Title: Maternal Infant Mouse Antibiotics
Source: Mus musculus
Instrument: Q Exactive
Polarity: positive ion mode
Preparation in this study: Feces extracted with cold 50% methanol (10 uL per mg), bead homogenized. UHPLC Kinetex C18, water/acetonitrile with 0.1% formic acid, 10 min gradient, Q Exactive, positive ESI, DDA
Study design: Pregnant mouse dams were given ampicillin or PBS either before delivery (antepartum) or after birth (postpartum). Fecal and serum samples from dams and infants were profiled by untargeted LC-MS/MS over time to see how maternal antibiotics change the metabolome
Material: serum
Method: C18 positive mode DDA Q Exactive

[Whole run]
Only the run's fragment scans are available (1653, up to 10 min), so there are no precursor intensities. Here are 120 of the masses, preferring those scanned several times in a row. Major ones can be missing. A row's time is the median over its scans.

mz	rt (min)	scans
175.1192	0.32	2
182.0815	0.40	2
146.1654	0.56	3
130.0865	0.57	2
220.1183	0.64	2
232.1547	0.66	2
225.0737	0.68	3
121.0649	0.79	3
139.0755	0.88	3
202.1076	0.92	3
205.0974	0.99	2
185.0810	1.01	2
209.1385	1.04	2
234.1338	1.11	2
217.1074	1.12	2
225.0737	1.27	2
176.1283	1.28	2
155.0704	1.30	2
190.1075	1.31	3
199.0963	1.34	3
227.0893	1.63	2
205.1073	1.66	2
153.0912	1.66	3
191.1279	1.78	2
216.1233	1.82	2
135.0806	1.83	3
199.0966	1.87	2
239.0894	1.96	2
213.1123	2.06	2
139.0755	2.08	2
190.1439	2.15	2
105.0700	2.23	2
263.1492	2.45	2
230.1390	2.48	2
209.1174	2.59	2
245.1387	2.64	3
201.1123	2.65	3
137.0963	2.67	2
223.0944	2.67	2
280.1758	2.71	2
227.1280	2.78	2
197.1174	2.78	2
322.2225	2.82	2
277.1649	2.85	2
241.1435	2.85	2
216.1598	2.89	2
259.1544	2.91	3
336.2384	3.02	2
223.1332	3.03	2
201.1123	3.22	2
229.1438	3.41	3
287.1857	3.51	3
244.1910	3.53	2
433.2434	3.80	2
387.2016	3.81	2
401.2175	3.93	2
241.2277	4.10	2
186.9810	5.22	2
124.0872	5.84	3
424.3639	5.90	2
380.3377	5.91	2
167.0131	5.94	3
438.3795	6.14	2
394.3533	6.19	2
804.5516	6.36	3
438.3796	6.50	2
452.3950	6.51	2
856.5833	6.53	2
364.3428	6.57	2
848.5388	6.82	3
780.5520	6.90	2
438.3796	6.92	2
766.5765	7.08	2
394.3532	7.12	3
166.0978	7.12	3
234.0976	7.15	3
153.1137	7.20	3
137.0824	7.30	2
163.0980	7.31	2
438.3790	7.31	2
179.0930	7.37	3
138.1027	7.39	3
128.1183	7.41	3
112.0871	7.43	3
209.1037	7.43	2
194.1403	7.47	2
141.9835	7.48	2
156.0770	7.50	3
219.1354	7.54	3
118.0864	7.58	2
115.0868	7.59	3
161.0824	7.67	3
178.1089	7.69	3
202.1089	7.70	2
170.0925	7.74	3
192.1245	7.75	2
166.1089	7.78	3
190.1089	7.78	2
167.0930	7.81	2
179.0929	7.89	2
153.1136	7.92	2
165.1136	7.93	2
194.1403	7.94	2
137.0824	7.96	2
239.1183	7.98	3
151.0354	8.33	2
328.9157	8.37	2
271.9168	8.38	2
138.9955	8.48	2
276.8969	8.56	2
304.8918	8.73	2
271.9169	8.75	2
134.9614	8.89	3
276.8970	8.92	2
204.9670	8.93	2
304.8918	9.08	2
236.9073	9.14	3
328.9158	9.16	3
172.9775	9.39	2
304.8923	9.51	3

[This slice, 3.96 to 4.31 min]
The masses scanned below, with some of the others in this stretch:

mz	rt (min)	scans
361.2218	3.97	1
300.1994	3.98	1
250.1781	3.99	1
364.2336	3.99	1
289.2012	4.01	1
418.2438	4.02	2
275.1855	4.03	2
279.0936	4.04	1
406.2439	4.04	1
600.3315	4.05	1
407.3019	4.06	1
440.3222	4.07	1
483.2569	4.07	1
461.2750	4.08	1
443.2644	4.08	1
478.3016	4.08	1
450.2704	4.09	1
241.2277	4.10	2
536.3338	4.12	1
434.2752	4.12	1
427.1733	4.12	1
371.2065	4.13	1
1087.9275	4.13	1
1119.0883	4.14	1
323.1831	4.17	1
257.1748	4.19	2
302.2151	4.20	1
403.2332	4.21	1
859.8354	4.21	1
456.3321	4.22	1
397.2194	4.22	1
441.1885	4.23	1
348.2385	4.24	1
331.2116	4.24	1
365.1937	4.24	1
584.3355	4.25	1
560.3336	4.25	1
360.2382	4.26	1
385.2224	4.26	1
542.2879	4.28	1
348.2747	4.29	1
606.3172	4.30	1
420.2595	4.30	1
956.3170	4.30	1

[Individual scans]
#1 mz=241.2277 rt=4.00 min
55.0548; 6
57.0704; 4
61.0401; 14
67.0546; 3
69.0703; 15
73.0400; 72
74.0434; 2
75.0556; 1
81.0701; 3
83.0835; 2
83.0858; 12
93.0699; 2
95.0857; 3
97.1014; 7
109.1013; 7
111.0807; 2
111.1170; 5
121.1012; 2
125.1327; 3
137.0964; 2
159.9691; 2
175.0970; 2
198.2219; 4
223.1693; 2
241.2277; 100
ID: C14H29N2O+; most likely C14H28N2O as [M+H]+. No structure assigned.
Possible structures for C14H28N2O [M+H]+ (probability): 0.08 4-undecylimidazolidin-2-one, CCCCCCCCCCCC1CNC(=O)N1; 0.07 5,5-dipentyl-1,3-diazinan-2-one, CCCCCC1(CCCCC)CNC(=O)NC1; 0.04 4,5,6-tri(propan-2-yl)-1,3-diazepan-2-one, CC(C)C1CNC(=O)NC(C(C)C)C1C(C)C; 0.03 CCCCCC1(CCCCC)CCNC(=O)N1 (in silico); 0.78 other
Peak assignments: 55.0548 = C4H7+; 57.0704 = C4H9+; 67.0546 = C5H7+; 69.0703 = C5H9+; 73.0400 = C2H5N2O+; 83.0858 = C6H11+; 95.0857 = C7H11+; 97.1014 = C7H13+; 109.1013 = C8H13+; 111.1170 = C8H15+; 198.2219 = C13H28N+ (loss of HNCO); 241.2277 = C14H29N2O+ (precursor)

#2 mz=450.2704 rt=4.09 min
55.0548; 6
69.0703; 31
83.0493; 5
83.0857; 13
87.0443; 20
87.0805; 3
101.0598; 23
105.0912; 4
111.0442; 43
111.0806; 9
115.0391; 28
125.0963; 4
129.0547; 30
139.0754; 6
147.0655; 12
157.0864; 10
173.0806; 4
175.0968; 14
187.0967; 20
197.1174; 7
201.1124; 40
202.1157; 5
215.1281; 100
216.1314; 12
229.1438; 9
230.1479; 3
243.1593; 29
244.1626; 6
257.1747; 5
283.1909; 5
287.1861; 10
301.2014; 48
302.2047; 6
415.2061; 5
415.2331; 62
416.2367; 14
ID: Tentative composition C21H40NO9+.
Peak assignments: 55.0548 = C4H7+; 69.0703 = C5H9+; 83.0493 = C5H7O+; 83.0857 = C6H11+; 87.0443 = C4H7O2+; 101.0598 = C5H9O2+; 105.0912 = C5H13O2+; 111.0442 = C6H7O2+; 111.0806 = C7H11O+; 115.0391 = C5H7O3+; 129.0547 = C6H9O3+; 139.0754 = C8H11O2+; 147.0655 = C6H11O4+; 157.0864 = C8H13O3+; 175.0968 = C8H15O4+; 187.0967 = C9H15O4+; 197.1174 = C11H17O3+; 201.1124 = C10H17O4+; 215.1281 = C11H19O4+; 229.1438 = C12H21O4+; 243.1593 = C13H23O4+; 257.1747 = C14H25O4+; 283.1909 = C16H27O4+; 287.1861 = C15H27O5+; 301.2014 = C16H29O5+; 415.2331 = C21H35O8+ (loss of H2O + NH3)

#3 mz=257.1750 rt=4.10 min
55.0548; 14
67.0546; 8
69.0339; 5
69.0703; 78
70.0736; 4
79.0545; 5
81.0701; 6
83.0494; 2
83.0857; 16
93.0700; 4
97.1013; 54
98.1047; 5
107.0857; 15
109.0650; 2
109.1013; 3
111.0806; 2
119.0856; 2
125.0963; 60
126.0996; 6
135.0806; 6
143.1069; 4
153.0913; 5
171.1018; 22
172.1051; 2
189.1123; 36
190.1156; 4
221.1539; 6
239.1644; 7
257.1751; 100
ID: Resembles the [M+H]+ spectrum of Azelaic acid (O=C(O)CCCCCCCC(=O)O, m/z 189.1121); the precursor differs by +C5H8. So [M+H]+ of C14H24O4. The link is tentative.
Peak assignments: 55.0548 = C4H7+; 67.0546 = C5H7+; 69.0339 = C4H5O+; 69.0703 = C5H9+; 79.0545 = C6H7+; 81.0701 = C6H9+; 83.0494 = C5H7O+; 83.0857 = C6H11+; 93.0700 = C7H9+; 97.1013 = C7H13+; 107.0857 = C8H11+; 109.1013 = C8H13+; 111.0806 = C7H11O+; 125.0963 = C8H13O+; 135.0806 = C9H11O+; 143.1069 = C8H15O2+; 153.0913 = C9H13O2+; 171.1018 = C9H15O3+ (loss of C5H10O); 189.1123 = C9H17O4+ (loss of C5H8); 221.1539 = C14H21O2+ (loss of 2 H2O); 239.1644 = C14H23O3+ (loss of H2O); 257.1751 = C14H25O4+ (precursor)

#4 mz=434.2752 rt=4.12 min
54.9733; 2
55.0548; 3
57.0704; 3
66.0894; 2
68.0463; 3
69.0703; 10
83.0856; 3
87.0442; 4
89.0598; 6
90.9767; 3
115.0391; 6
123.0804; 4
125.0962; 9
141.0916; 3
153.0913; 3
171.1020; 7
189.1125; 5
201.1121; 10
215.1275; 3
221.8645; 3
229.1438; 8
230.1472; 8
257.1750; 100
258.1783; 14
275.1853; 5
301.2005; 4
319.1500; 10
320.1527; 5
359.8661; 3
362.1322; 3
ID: Tentative composition C21H40NO8+. This ion alone may not settle the call.
Peak assignments: 69.0703 = C5H9+; 89.0598 = C4H9O2+; 115.0391 = C5H7O3+; 125.0962 = C8H13O+; 171.1020 = C9H15O3+; 189.1125 = C9H17O4+; 201.1121 = C10H17O4+; 229.1438 = C12H21O4+; 257.1750 = C14H25O4+; 275.1853 = C14H27O5+

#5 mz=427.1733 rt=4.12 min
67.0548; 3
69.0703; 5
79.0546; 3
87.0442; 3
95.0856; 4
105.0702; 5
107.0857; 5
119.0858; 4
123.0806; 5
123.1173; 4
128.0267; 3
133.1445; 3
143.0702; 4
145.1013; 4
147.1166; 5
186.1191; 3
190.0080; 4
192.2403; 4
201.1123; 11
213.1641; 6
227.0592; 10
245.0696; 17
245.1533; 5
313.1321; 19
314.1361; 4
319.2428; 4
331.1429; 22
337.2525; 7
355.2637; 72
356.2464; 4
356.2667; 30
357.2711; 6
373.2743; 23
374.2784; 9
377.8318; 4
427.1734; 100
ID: Tentative composition C19H32KO8+. This ion alone may not settle the call. Some main peaks are unassigned, so the spectrum may be mixed.

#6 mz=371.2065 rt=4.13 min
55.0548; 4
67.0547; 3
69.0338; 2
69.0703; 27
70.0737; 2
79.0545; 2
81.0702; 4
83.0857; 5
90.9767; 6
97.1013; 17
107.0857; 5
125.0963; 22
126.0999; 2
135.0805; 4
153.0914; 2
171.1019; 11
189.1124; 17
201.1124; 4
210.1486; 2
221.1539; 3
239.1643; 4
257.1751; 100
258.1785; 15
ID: Ion formula C19H31O7+; adduct and structure open. This ion alone may not settle the call.
Peak assignments: 69.0703 = C5H9+; 83.0857 = C6H11+; 97.1013 = C7H13+; 107.0857 = C8H11+; 125.0963 = C8H13O+; 171.1019 = C9H15O3+; 189.1124 = C9H17O4+; 257.1751 = C14H25O4+

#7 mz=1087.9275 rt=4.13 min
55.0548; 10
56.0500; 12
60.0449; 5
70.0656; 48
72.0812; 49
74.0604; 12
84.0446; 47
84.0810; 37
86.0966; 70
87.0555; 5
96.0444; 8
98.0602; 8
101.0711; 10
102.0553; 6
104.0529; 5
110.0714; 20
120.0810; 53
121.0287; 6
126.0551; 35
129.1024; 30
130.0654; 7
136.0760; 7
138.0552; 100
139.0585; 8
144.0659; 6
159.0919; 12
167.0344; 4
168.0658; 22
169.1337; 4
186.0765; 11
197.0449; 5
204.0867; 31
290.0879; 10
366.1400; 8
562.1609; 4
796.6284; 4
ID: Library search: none. No formula scored well. By mass alone: 168.0658 C8H10NO3+, 159.0919 C10H11N2+, 144.0659 C6H10NO3+, 138.0552 C7H8NO2+, 136.0760 C8H10NO+, 130.0654 C9H8N+, 129.1024 C6H13N2O+, 126.0551 C6H8NO2+, 120.0810 C8H10N+, 110.0714 C5H8N3+, 102.0553 C4H8NO2+, 101.0711 C4H9N2O+, 98.0602 C5H8NO+, 96.0444 C5H6NO+, 86.0966 C5H12N+, 84.0810 C5H10N+, 84.0446 C4H6NO+, 74.0604 C3H8NO+, 72.0812 C4H10N+, 70.0656 C4H8N+, 56.0500 C3H6N+, 55.0548 C4H7+. Often a marker: 120.0810 (phenylalanine immonium), 110.0714 (histidine immonium), 86.0966 (leucine or isoleucine immonium); isomers are possible.

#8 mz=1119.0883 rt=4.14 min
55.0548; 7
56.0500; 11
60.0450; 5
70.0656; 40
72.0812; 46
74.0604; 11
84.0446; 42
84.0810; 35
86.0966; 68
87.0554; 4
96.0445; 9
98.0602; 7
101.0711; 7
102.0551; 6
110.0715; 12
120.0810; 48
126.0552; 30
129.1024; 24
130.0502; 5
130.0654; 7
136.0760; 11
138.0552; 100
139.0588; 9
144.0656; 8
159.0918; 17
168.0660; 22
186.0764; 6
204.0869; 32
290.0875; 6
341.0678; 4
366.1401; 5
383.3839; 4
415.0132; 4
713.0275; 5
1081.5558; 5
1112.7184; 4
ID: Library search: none. No formula scored well. By mass alone: 168.0660 C8H10NO3+, 159.0918 C10H11N2+, 144.0656 C6H10NO3+, 138.0552 C7H8NO2+, 136.0760 C8H10NO+, 130.0654 C9H8N+, 130.0502 C5H8NO3+, 129.1024 C6H13N2O+, 126.0552 C6H8NO2+, 120.0810 C8H10N+, 110.0715 C5H8N3+, 102.0551 C4H8NO2+, 101.0711 C4H9N2O+, 98.0602 C5H8NO+, 96.0445 C5H6NO+, 86.0966 C5H12N+, 84.0810 C5H10N+, 84.0446 C4H6NO+, 74.0604 C3H8NO+, 72.0812 C4H10N+, 70.0656 C4H8N+, 56.0500 C3H6N+, 55.0548 C4H7+. Often a marker: 159.0918 (tryptophan immonium), 120.0810 (phenylalanine immonium), 86.0966 (leucine or isoleucine immonium); isomers are possible.

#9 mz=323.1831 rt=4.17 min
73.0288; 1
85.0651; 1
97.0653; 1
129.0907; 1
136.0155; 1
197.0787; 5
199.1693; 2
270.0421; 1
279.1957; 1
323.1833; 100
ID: Tentative composition C16H28NaO5+. This ion alone may not settle the call.
Peak assignments: 73.0288 = C3H5O2+; 85.0651 = C5H9O+; 97.0653 = C6H9O+; 129.0907 = C7H13O2+; 197.0787 = C8H14NaO4+; 199.1693 = C12H23O2+; 323.1833 = C16H28NaO5+ (precursor)

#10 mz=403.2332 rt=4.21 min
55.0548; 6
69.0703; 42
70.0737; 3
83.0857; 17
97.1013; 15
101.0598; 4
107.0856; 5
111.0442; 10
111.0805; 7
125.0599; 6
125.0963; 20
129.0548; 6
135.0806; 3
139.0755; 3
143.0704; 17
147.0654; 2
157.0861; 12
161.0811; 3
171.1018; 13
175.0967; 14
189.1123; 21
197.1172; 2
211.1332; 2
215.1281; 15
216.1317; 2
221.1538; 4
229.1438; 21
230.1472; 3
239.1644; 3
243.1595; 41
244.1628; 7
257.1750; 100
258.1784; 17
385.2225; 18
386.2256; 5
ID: C20H35O8+; most likely C20H34O8 as [M+H]+. No structure assigned.
Peak assignments: 55.0548 = C4H7+; 69.0703 = C5H9+; 83.0857 = C6H11+; 97.1013 = C7H13+; 101.0598 = C5H9O2+; 107.0856 = C8H11+; 111.0442 = C6H7O2+; 111.0805 = C7H11O+; 125.0599 = C7H9O2+; 125.0963 = C8H13O+; 129.0548 = C6H9O3+; 143.0704 = C7H11O3+; 157.0861 = C8H13O3+; 171.1018 = C9H15O3+; 175.0967 = C8H15O4+; 189.1123 = C9H17O4+; 215.1281 = C11H19O4+; 229.1438 = C12H21O4+; 243.1595 = C13H23O4+; 257.1750 = C14H25O4+; 385.2225 = C20H33O7+ (loss of H2O)

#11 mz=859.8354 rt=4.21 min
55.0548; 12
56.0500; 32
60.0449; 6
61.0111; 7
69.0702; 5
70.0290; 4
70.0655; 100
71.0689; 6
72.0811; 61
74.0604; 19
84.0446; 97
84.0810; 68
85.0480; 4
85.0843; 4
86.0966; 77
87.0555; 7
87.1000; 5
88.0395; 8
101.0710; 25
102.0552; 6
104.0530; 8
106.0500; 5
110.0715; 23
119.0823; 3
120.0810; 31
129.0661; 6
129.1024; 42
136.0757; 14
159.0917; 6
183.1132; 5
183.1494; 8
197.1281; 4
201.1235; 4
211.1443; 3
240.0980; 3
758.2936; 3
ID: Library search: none. No formula scored well. By mass alone: 159.0917 C10H11N2+, 136.0757 C8H10NO+, 129.1024 C6H13N2O+, 129.0661 C5H9N2O2+, 120.0810 C8H10N+, 110.0715 C5H8N3+, 106.0500 C3H8NO3+, 102.0552 C4H8NO2+, 101.0710 C4H9N2O+, 88.0395 C3H6NO2+, 87.0555 C3H7N2O+, 86.0966 C5H12N+, 84.0810 C5H10N+, 84.0446 C4H6NO+, 74.0604 C3H8NO+, 72.0811 C4H10N+, 70.0655 C4H8N+, 60.0449 C2H6NO+, 56.0500 C3H6N+, 55.0548 C4H7+. Often a marker: 120.0810 (phenylalanine immonium), 110.0715 (histidine immonium), 86.0966 (leucine or isoleucine immonium); isomers are possible.

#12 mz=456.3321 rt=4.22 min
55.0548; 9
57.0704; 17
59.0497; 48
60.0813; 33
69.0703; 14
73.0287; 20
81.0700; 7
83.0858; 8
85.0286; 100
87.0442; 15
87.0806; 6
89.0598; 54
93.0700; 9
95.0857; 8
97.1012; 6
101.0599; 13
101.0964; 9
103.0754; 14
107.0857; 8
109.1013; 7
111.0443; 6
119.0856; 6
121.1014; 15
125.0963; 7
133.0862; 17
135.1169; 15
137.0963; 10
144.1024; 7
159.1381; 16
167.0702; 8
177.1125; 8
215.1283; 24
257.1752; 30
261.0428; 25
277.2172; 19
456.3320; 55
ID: Fragments are those of a acylcarnitine. Mass fits CAR 18:2;O2, C25H45NO6, as [M+H]+.
Peak assignments: 55.0548 = C4H7+; 57.0704 = C4H9+; 59.0497 = C3H7O+; 60.0813 = C3H10N+; 69.0703 = C5H9+; 73.0287 = C3H5O2+; 81.0700 = C6H9+; 83.0858 = C6H11+; 85.0286 = C4H5O2+; 87.0442 = C4H7O2+; 87.0806 = C5H11O+; 93.0700 = C7H9+; 95.0857 = C7H11+; 97.1012 = C7H13+; 101.0599 = C5H9O2+; 101.0964 = C6H13O+; 103.0754 = C5H11O2+; 107.0857 = C8H11+; 109.1013 = C8H13+; 111.0443 = C6H7O2+; 119.0856 = C9H11+; 121.1014 = C9H13+; 125.0963 = C8H13O+; 135.1169 = C10H15+; 137.0963 = C9H13O+; 144.1024 = C7H14NO2+; 159.1381 = C9H19O2+; 167.0702 = C9H11O3+; 215.1283 = C11H19O4+; 257.1752 = C14H25O4+; 277.2172 = C18H29O2+; 456.3320 = C25H46NO6+ (precursor)

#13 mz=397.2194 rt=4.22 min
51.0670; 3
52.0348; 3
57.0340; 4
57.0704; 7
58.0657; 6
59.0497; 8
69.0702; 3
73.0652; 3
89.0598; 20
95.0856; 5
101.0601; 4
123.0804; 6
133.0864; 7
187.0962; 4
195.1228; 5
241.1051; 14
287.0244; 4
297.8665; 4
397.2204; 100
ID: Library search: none. No formula scored well. By mass alone: 133.0864 C6H13O3+, 123.0804 C8H11O+, 101.0601 C5H9O2+, 95.0856 C7H11+, 89.0598 C4H9O2+, 73.0652 C4H9O+, 69.0702 C5H9+, 59.0497 C3H7O+, 58.0657 C3H8N+, 57.0704 C4H9+, 57.0340 C3H5O+. Often a marker: 133.0864 (polyethylene glycol unit), 89.0598 (polyethylene glycol unit); isomers are possible.

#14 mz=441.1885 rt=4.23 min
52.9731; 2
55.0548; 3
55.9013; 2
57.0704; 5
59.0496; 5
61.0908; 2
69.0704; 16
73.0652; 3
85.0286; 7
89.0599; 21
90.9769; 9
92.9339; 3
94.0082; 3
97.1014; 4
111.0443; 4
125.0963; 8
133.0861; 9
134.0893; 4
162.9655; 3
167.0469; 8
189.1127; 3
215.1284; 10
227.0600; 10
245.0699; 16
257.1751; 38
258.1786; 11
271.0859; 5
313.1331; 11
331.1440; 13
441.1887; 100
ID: Elutes with scan 10, and the two masses fit one molecule, C20H34O8, as [M+H]+ there and [M+K]+ here. That would make the ion C20H34KO8+.
Peak assignments: 55.0548 = C4H7+; 57.0704 = C4H9+; 59.0496 = C3H7O+; 69.0704 = C5H9+; 73.0652 = C4H9O+; 85.0286 = C4H5O2+; 89.0599 = C4H9O2+; 97.1014 = C7H13+; 111.0443 = C6H7O2+; 125.0963 = C8H13O+; 133.0861 = C6H13O3+; 167.0469 = C7H12KO2+; 189.1127 = C9H17O4+; 215.1284 = C11H19O4+; 257.1751 = C14H25O4+; 441.1887 = C20H34KO8+ (precursor)

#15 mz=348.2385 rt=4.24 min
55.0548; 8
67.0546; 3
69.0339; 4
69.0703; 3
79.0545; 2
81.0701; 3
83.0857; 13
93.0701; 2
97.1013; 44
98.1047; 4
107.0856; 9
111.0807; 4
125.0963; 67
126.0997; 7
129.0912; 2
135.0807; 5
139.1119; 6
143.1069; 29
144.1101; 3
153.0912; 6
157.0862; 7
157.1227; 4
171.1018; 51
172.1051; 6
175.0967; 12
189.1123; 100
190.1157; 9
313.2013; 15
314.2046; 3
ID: C17H34NO6+; most likely C17H30O6 as [M+NH4]+. No structure assigned. Class: Fatty Acyls.
Peak assignments: 55.0548 = C4H7+; 83.0857 = C6H11+; 97.1013 = C7H13+; 107.0856 = C8H11+; 125.0963 = C8H13O+; 135.0807 = C9H11O+; 139.1119 = C9H15O+; 143.1069 = C8H15O2+; 153.0912 = C9H13O2+; 157.0862 = C8H13O3+; 157.1227 = C9H17O2+; 171.1018 = C9H15O3+; 175.0967 = C8H15O4+; 189.1123 = C9H17O4+; 313.2013 = C17H29O5+ (loss of H2O + NH3)

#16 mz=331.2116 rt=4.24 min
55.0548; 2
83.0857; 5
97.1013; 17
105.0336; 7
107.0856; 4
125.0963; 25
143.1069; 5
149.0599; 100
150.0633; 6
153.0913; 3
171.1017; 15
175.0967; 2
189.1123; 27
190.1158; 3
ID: Elutes with scan 15, and together they fit one molecule, C17H30O6, as [M+NH4]+ there and [M+H]+ here. The ion is then C17H31O6+.
Possible structures for C17H30O6 [M+H]+ (probability): 0.10 O=C(O)CCCCCCCOC(=O)CCCCCCCC(=O)O (in silico); 0.90 other
Peak assignments: 83.0857 = C6H11+; 97.1013 = C7H13+; 105.0336 = C7H5O+; 125.0963 = C8H13O+; 143.1069 = C8H15O2+; 149.0599 = C9H9O2+; 171.1017 = C9H15O3+; 189.1123 = C9H17O4+

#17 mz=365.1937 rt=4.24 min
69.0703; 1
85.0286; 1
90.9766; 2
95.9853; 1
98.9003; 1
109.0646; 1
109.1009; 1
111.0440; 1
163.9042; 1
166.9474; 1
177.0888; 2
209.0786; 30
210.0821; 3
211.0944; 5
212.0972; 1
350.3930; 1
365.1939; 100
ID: C18H30NaO6+; most likely C18H30O6 as [M+Na]+. No structure assigned.
Peak assignments: 69.0703 = C5H9+; 177.0888 = C9H14NaO2+; 209.0786 = C9H14NaO4+; 211.0944 = C9H16NaO4+; 365.1939 = C18H30NaO6+ (precursor)

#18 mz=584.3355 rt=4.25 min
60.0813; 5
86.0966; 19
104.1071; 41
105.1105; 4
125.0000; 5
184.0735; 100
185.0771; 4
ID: Tentatively the lipid LPC 22:6;O (C30H50NO8P, [M+H]+).
Peak assignments: 60.0813 = C3H10N+; 86.0966 = C5H12N+; 104.1071 = C5H14NO+; 125.0000 = C2H6O4P+; 184.0735 = C5H15NO4P+

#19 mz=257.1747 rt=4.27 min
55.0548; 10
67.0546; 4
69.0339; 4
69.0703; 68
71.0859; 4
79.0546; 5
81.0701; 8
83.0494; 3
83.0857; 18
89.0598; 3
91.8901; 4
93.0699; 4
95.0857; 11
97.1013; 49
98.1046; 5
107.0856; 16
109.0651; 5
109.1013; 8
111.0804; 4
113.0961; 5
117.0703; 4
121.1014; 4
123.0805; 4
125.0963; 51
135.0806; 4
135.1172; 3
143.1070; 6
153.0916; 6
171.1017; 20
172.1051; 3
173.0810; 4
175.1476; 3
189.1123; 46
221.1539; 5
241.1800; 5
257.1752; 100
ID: C14H25O4+; most likely C14H24O4 as [M+H]+. No structure assigned.
Possible structures for C14H24O4 [M+H]+ (probability): 0.15 1,7-dioxacyclohexadecane-8,16-dione, O=C1CCCCCCCC(=O)OCCCCCO1; 0.15 3,3-dimethyl-1,5-dioxacyclotetradecane-6,14-dione, CC1(C)COC(=O)CCCCCCCC(=O)OC1; 0.70 other
Peak assignments: 55.0548 = C4H7+; 67.0546 = C5H7+; 69.0339 = C4H5O+; 69.0703 = C5H9+; 71.0859 = C5H11+; 79.0546 = C6H7+; 81.0701 = C6H9+; 83.0494 = C5H7O+; 83.0857 = C6H11+; 93.0699 = C7H9+; 95.0857 = C7H11+; 97.1013 = C7H13+; 107.0856 = C8H11+; 109.0651 = C7H9O+; 109.1013 = C8H13+; 111.0804 = C7H11O+; 113.0961 = C7H13O+; 117.0703 = C9H9+; 121.1014 = C9H13+; 123.0805 = C8H11O+; 125.0963 = C8H13O+; 135.0806 = C9H11O+; 135.1172 = C10H15+; 143.1070 = C8H15O2+; 153.0916 = C9H13O2+; 171.1017 = C9H15O3+ (loss of C5H10O); 173.0810 = C8H13O4+ (loss of C6H12); 175.1476 = C13H19+; 189.1123 = C9H17O4+ (loss of C5H8); 221.1539 = C14H21O2+ (loss of 2 H2O); 257.1752 = C14H25O4+ (precursor)

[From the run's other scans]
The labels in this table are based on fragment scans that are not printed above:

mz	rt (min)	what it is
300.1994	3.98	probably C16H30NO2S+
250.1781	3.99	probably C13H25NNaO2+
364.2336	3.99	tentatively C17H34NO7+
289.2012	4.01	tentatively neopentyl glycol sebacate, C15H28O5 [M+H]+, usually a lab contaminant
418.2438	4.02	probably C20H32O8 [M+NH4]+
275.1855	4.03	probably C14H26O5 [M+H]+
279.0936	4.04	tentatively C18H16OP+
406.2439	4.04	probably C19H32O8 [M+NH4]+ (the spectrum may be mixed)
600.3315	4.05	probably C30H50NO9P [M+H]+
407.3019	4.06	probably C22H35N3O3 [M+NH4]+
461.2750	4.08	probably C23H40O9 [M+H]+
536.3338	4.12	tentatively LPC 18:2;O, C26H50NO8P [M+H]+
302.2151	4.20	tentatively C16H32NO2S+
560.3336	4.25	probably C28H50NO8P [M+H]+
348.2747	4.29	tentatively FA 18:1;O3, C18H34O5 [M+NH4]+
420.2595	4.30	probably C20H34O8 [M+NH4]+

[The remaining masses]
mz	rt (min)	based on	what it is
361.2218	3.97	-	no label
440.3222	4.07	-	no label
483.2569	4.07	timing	probably [M+Na]+ of the molecule that gives 461.2750 (C23H40O9)
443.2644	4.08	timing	probably [M+H-H2O]+ of the molecule that gives 461.2750 (C23H40O9)
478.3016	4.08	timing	probably [M+NH4]+ of the molecule that gives 461.2750 (C23H40O9)
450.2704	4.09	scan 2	tentatively C21H40NO9+
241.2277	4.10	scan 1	probably C14H28N2O [M+H]+
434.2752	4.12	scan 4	tentatively C21H40NO8+
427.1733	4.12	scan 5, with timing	probably [M+K]+ of the molecule that gives 406.2439 (C19H32O8)
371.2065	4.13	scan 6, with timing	probably [M+H-H2O]+ of the molecule that gives 406.2439 (C19H32O8)
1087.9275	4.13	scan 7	no label
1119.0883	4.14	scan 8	no label
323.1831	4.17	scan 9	tentatively C16H28NaO5+
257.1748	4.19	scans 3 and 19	probably C14H24O4 [M+H]+
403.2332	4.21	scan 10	probably C20H34O8 [M+H]+
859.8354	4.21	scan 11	no label
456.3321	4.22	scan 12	CAR 18:2;O2, C25H45NO6 [M+H]+
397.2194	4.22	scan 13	no label
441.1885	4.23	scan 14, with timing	probably [M+K]+ of the molecule that gives 403.2332 (C20H34O8)
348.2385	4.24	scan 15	probably C17H30O6 [M+NH4]+
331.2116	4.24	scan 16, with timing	probably [M+H]+ of the molecule that gives 348.2385 (C17H30O6)
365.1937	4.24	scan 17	probably C18H30O6 [M+Na]+
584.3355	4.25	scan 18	tentatively LPC 22:6;O, C30H50NO8P [M+H]+
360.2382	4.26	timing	probably [M+NH4]+ of the molecule that gives 365.1937 (C18H30O6)
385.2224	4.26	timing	probably [M+H-H2O]+ of the molecule that gives 403.2332 (C20H34O8)
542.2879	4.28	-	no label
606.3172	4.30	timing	probably [M+Na]+ of the molecule that gives 584.3355 (tentatively LPC 22:6;O)
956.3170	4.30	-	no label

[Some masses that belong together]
- At 4.04 min, 3 masses probably come from one molecule, C19H32O8: 406.2439 [M+NH4]+, 427.1733 [M+K]+ and 371.2065 [M+H-H2O]+.
- At 4.08 min, 4 masses probably come from one molecule, C23H40O9: 461.2750 [M+H]+, 483.2569 [M+Na]+, 478.3016 [M+NH4]+ and 443.2644 [M+H-H2O]+.
- At 4.21 min, 3 masses probably come from one molecule, C20H34O8: 403.2332 [M+H]+, 441.1885 [M+K]+ and 385.2224 [M+H-H2O]+.
- At 4.24 min, 2 masses probably come from one molecule, C17H30O6: 348.2385 [M+NH4]+ and 331.2116 [M+H]+.
- At 4.24 min, 2 masses probably come from one molecule, C18H30O6: 365.1937 [M+Na]+ and 360.2382 [M+NH4]+.
- At 4.25 min, 2 masses probably come from one molecule, tentatively LPC 22:6;O (C30H50NO8P): 584.3355 [M+H]+ and 606.3172 [M+Na]+.